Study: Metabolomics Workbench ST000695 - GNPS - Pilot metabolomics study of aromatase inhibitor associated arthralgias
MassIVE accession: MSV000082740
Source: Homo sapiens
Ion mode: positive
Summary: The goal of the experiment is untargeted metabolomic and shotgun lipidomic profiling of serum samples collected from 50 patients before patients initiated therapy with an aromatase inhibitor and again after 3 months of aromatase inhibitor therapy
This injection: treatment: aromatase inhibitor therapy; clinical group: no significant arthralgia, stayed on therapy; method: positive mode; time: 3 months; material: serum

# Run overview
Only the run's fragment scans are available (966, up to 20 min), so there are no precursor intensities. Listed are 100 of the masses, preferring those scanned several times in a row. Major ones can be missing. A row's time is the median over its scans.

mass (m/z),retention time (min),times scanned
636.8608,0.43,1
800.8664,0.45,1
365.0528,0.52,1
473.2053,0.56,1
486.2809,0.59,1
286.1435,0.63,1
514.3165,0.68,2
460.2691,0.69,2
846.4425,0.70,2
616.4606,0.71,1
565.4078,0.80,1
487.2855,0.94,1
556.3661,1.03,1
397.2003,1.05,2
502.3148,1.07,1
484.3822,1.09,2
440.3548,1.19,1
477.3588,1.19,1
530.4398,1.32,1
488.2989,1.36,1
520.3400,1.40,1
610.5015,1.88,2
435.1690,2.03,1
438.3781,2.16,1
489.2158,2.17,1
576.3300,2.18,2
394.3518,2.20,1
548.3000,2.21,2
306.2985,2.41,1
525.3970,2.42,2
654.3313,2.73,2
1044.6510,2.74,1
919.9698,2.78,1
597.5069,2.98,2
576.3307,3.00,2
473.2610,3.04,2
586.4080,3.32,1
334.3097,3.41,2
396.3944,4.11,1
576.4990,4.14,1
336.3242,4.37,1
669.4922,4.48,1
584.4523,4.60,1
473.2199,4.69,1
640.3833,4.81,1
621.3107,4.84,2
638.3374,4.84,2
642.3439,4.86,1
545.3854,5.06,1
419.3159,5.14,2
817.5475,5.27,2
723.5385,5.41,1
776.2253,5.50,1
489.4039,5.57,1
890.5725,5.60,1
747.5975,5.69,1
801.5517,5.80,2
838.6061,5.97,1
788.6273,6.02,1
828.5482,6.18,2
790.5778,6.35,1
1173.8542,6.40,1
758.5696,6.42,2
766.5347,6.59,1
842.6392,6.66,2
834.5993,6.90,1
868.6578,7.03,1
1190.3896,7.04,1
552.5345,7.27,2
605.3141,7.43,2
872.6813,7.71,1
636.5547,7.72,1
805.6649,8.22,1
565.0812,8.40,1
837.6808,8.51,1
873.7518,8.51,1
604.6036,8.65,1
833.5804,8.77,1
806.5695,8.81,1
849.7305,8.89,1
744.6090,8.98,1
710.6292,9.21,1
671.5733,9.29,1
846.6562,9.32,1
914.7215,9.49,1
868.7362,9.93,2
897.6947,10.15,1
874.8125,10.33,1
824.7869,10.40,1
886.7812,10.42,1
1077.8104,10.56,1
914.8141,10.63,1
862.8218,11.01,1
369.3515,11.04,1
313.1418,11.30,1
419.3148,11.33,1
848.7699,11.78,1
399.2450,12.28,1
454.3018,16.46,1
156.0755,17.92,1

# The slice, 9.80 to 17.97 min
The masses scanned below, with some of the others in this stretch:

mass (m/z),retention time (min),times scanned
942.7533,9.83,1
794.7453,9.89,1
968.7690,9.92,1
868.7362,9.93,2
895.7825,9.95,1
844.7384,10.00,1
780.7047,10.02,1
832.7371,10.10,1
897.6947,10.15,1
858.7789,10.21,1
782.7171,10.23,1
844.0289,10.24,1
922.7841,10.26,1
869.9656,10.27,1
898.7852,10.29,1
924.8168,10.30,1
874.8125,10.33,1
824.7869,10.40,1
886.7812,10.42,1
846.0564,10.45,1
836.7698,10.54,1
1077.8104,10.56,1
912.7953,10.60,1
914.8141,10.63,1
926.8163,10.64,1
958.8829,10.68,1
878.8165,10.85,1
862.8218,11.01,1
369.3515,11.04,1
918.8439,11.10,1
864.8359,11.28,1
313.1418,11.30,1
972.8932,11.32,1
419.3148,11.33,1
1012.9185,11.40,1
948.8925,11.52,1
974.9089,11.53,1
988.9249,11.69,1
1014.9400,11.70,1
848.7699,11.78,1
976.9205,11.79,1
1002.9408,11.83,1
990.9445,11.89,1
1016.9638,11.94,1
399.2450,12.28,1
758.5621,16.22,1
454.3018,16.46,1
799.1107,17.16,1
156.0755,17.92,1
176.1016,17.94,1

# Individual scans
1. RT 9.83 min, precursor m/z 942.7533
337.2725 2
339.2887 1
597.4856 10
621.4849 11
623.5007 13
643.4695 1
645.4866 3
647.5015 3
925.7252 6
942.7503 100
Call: Lipid: TG 58:11 (C61H96O6, [M+NH4]+). Sum composition; the individual chains are not resolved.
Peak formulas, by exact mass: 942.7503 precursor; 925.7252 C61H97O6+ (loss of NH3); 647.5015 C43H67O4+; 645.4866 C43H65O4+; 643.4695 C43H63O4+; 597.4856 C39H65O4+; 339.2887 C21H39O3+; 337.2725 C21H37O3+

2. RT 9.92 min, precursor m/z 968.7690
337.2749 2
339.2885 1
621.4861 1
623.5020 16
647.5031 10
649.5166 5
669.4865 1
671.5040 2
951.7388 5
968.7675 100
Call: Ion formula C63H102NO6+; adduct and structure open.
Peak formulas, by exact mass: 968.7675 precursor; 671.5040 C45H67O4+; 669.4865 C45H65O4+; 649.5166 C43H69O4+; 647.5031 C43H67O4+; 623.5020 C41H67O4+; 621.4861 C41H65O4+; 339.2885 C21H39O3+; 337.2749 C21H37O3+

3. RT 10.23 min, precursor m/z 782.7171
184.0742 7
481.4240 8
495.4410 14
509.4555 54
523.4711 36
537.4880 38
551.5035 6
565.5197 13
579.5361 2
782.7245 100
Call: Best ion formula, uncertain: C48H96NO6+.
Peak formulas, by exact mass: 782.7245 precursor; 565.5197 C36H69O4+; 551.5035 C35H67O4+; 537.4880 C34H65O4+; 523.4711 C33H63O4+; 509.4555 C32H61O4+; 495.4410 C31H59O4+; 481.4240 C30H57O4+

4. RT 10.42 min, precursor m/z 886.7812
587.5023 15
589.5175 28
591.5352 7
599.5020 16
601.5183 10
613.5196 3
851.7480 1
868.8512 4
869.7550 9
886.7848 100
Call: Ion formula C56H104NO6+; adduct and structure open.
Peak formulas, by exact mass: 886.7848 precursor; 851.7480 C56H99O5+ (loss of H2O + NH3); 613.5196 C40H69O4+; 601.5183 C39H69O4+; 599.5020 C39H67O4+; 591.5352 C38H71O4+; 589.5175 C38H69O4+; 587.5023 C38H67O4+

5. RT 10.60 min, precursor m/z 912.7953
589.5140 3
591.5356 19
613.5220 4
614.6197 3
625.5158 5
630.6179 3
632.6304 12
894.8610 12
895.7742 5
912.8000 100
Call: Lipid: TG 55:5 (C58H102O6, [M+NH4]+). Only the total of carbons and double bonds is known.
Peak formulas, by exact mass: 912.8000 precursor; 895.7742 C58H103O6+ (loss of NH3); 632.6304 C46H80+•; 630.6179 C42H80NO2+; 613.5220 C40H69O4+; 591.5356 C38H71O4+

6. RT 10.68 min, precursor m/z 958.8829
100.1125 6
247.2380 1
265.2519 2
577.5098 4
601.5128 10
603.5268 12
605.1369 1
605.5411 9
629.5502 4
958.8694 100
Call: Ion formula C61H116NO6+; adduct and structure open.
Peak formulas, by exact mass: 629.5502 C41H73O4+; 605.5411 C38H71NO4+•; 603.5268 C38H69NO4+•; 577.5098 C36H67NO4+•; 265.2519 C18H33O+

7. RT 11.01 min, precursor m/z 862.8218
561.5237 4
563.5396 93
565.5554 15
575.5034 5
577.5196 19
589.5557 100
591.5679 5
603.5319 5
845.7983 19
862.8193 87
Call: Lipid TG O-52:2 (C55H104O5, [M+NH4]+), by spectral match. Sum composition; the individual chains are not resolved.
Peak formulas, by exact mass: 862.8193 precursor; 845.7983 C55H105O5+ (loss of NH3); 589.5557 C39H73O3+; 565.5554 C37H73O3+; 561.5237 C37H69O3+

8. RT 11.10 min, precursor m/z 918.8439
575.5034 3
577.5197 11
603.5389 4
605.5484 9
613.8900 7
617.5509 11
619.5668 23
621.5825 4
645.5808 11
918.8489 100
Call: Lipid: TG 55:2 (C58H108O6, [M+NH4]+). Sum composition; the individual chains are not resolved.
Peak formulas, by exact mass: 918.8489 precursor; 645.5808 C42H77O4+; 621.5825 C40H77O4+; 619.5668 C40H75O4+; 617.5509 C40H73O4+; 605.5484 C39H73O4+; 603.5389 C39H71O4+; 577.5197 C37H69O4+; 575.5034 C37H67O4+

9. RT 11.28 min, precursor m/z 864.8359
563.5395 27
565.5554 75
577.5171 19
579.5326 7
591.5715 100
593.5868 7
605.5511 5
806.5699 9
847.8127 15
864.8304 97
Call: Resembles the [M+NH4]+ spectrum of TG O-50:1 (m/z 836.8066); the precursor differs by +C2H4. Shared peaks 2, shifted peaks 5. That gives C55H106O5 ([M+NH4]+). Treat the relationship as a lead only.
Peak formulas, by exact mass: 864.8304 precursor; 847.8127 C55H107O5+ (loss of NH3); 593.5868 C39H77O3+; 591.5715 C39H75O3+; 579.5326 C37H71O4+; 565.5554 C37H73O3+; 563.5395 C37H71O3+

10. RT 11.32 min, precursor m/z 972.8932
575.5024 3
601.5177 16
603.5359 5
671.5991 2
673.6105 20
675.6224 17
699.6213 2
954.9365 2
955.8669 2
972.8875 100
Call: Precursor ion composition C62H118NO6+; no structure assigned.
Peak formulas, by exact mass: 972.8875 precursor; 955.8669 C62H115O6+ (loss of NH3); 699.6213 C45H81NO4+•; 675.6224 C43H81NO4+•; 673.6105 C44H81O4+; 671.5991 C44H79O4+; 603.5359 C39H71O4+; 601.5177 C39H69O4+; 575.5024 C37H67O4+

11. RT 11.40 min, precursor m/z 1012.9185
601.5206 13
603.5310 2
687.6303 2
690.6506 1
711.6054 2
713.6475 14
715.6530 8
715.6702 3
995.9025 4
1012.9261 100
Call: Ion formula C65H122NO6+; adduct and structure open.
Peak formulas, by exact mass: 1012.9261 precursor; 995.9025 C65H119O6+ (loss of NH3); 715.6530 C46H85NO4+•; 713.6475 C47H85O4+; 687.6303 C45H83O4+; 601.5206 C39H69O4+

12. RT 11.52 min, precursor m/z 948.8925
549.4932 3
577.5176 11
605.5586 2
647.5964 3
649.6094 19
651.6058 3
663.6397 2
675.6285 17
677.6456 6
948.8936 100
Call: [M+NH4]+ of TG 57:1, C60H114O6 (rule-based lipid annotation). Sum composition; the individual chains are not resolved.
Peak formulas, by exact mass: 948.8936 precursor; 677.6456 C44H85O4+; 675.6285 C44H83O4+; 647.5964 C42H79O4+; 577.5176 C37H69O4+

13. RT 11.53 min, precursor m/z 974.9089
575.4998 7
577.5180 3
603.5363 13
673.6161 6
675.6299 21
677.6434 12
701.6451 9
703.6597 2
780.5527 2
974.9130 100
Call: Lipid: TG 59:2 (C62H116O6, [M+NH4]+).
Peak formulas, by exact mass: 974.9130 precursor; 703.6597 C46H87O4+; 701.6451 C46H85O4+; 677.6434 C44H85O4+; 675.6299 C44H83O4+; 673.6161 C44H81O4+; 603.5363 C39H71O4+; 577.5180 C37H69O4+

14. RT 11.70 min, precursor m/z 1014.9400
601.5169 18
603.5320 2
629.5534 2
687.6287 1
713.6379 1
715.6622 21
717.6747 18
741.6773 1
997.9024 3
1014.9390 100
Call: triacylglycerol; TG 62:3; C65H120O6; [M+NH4]+. Only the total of carbons and double bonds is known.
Peak formulas, by exact mass: 1014.9390 precursor; 741.6773 C49H89O4+; 717.6747 C47H89O4+; 715.6622 C47H87O4+; 687.6287 C45H83O4+; 629.5534 C41H73O4+; 601.5169 C39H69O4+

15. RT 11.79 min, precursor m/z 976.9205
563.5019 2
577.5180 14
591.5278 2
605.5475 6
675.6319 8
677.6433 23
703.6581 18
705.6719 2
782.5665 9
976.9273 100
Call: Level 3: TG 59:1 | C62H118O6 | [M+NH4]+.
Peak formulas, by exact mass: 976.9273 precursor; 703.6581 C46H87O4+; 677.6433 C44H85O4+; 675.6319 C44H83O4+; 577.5180 C37H69O4+; 563.5019 C36H67O4+

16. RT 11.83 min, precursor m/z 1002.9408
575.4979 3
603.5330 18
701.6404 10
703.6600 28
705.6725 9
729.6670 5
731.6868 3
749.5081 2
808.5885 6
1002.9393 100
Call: Level 3: TG 61:2 | C64H120O6 | [M+NH4]+. Only the total of carbons and double bonds is known.
Peak formulas, by exact mass: 1002.9393 precursor; 729.6670 C47H87NO4+•; 703.6600 C46H87O4+; 603.5330 C39H71O4+

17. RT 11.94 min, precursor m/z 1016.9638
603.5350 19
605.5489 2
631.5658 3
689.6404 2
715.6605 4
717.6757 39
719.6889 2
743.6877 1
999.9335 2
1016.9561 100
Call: Best ion formula, uncertain: C65H126NO6+.
Peak formulas, by exact mass: 1016.9561 precursor; 999.9335 C65H123O6+ (loss of NH3); 719.6889 C47H91O4+; 717.6757 C47H89O4+; 715.6605 C47H87O4+; 631.5658 C41H75O4+; 605.5489 C39H73O4+; 603.5350 C39H71O4+

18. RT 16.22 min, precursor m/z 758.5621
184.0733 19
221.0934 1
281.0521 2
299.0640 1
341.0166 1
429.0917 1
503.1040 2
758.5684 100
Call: [M+H]+ of PC 34:2, C42H80NO8P.
Peak formulas, by exact mass: 758.5684 precursor; 221.0934 C9H18O4P+; 184.0733 C5H15NO4P+

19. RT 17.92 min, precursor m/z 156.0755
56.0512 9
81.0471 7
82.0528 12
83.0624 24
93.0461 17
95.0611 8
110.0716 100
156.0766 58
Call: Level 2: histidine | C6H9N3O2 | [M+H]+ | c1(CC(N)C(=O)O)c[nH]cn1 Isomers are not excluded.
Peak formulas, by exact mass: 156.0766 precursor; 110.0716 C5H8N3+ histidine immonium; 95.0611 C5H7N2+ (loss of CH3NO2)

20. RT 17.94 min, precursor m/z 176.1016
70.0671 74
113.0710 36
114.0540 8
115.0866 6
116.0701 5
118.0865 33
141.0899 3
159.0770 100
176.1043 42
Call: C6H13N3O3, seen as [M+H]+. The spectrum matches Citrulline, NC(=O)NCCCC(N)C(=O)O (MSI level 2). Stereochemistry is not determined.
Peak formulas, by exact mass: 176.1043 precursor; 159.0770 C6H11N2O3+ (loss of NH3); 118.0865 C5H12NO2+ (piece *CCCC(N)C(=O)O); 116.0701 C5H10NO2+ (piece *CCCC(N)C(=O)O); 115.0866 C5H11N2O+ (loss of CH3NO2); 113.0710 C5H9N2O+ (loss of CH5NO2)

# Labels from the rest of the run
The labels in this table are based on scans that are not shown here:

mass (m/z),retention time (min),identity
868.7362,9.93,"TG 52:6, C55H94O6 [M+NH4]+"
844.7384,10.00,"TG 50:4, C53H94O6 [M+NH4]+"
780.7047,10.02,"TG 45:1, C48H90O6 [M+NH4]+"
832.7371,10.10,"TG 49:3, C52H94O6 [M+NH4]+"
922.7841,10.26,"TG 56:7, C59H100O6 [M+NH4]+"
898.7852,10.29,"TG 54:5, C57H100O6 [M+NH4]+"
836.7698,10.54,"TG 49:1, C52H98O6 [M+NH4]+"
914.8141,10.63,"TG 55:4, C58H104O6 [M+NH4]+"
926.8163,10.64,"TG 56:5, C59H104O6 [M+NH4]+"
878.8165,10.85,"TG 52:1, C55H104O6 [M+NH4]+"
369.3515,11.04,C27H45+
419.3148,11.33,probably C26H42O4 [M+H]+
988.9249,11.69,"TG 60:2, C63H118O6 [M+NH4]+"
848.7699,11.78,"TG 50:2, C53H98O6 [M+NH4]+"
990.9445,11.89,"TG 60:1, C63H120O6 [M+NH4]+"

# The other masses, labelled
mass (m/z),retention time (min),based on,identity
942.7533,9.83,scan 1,"TG 58:11, C61H96O6 [M+NH4]+"
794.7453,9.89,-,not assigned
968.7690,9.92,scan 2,C63H102NO6+
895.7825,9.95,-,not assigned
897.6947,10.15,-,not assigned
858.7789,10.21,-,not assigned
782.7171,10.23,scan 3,tentatively C48H96NO6+
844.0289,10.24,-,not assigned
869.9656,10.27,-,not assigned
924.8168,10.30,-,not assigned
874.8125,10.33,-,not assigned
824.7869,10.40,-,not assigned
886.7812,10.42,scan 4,C56H104NO6+
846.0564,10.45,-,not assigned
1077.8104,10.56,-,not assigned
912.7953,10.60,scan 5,"TG 55:5, C58H102O6 [M+NH4]+"
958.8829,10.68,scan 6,C61H116NO6+
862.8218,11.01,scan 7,"putatively TG O-52:2, C55H104O5 [M+NH4]+"
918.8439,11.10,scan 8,"TG 55:2, C58H108O6 [M+NH4]+"
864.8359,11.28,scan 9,probably C55H106O5 [M+NH4]+
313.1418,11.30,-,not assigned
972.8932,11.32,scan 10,C62H118NO6+
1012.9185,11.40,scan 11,C65H122NO6+
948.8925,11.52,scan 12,"TG 57:1, C60H114O6 [M+NH4]+"
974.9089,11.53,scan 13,"TG 59:2, C62H116O6 [M+NH4]+"
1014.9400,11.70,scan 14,"TG 62:3, C65H120O6 [M+NH4]+"
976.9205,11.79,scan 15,"TG 59:1, C62H118O6 [M+NH4]+"
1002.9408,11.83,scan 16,"TG 61:2, C64H120O6 [M+NH4]+"
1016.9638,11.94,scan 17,tentatively C65H126NO6+
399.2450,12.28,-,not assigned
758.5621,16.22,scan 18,"PC 34:2, C42H80NO8P [M+H]+"
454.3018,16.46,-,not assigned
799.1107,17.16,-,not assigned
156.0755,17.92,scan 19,"putatively histidine, C6H9N3O2 [M+H]+"
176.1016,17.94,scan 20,"putatively Citrulline, C6H13N3O3 [M+H]+"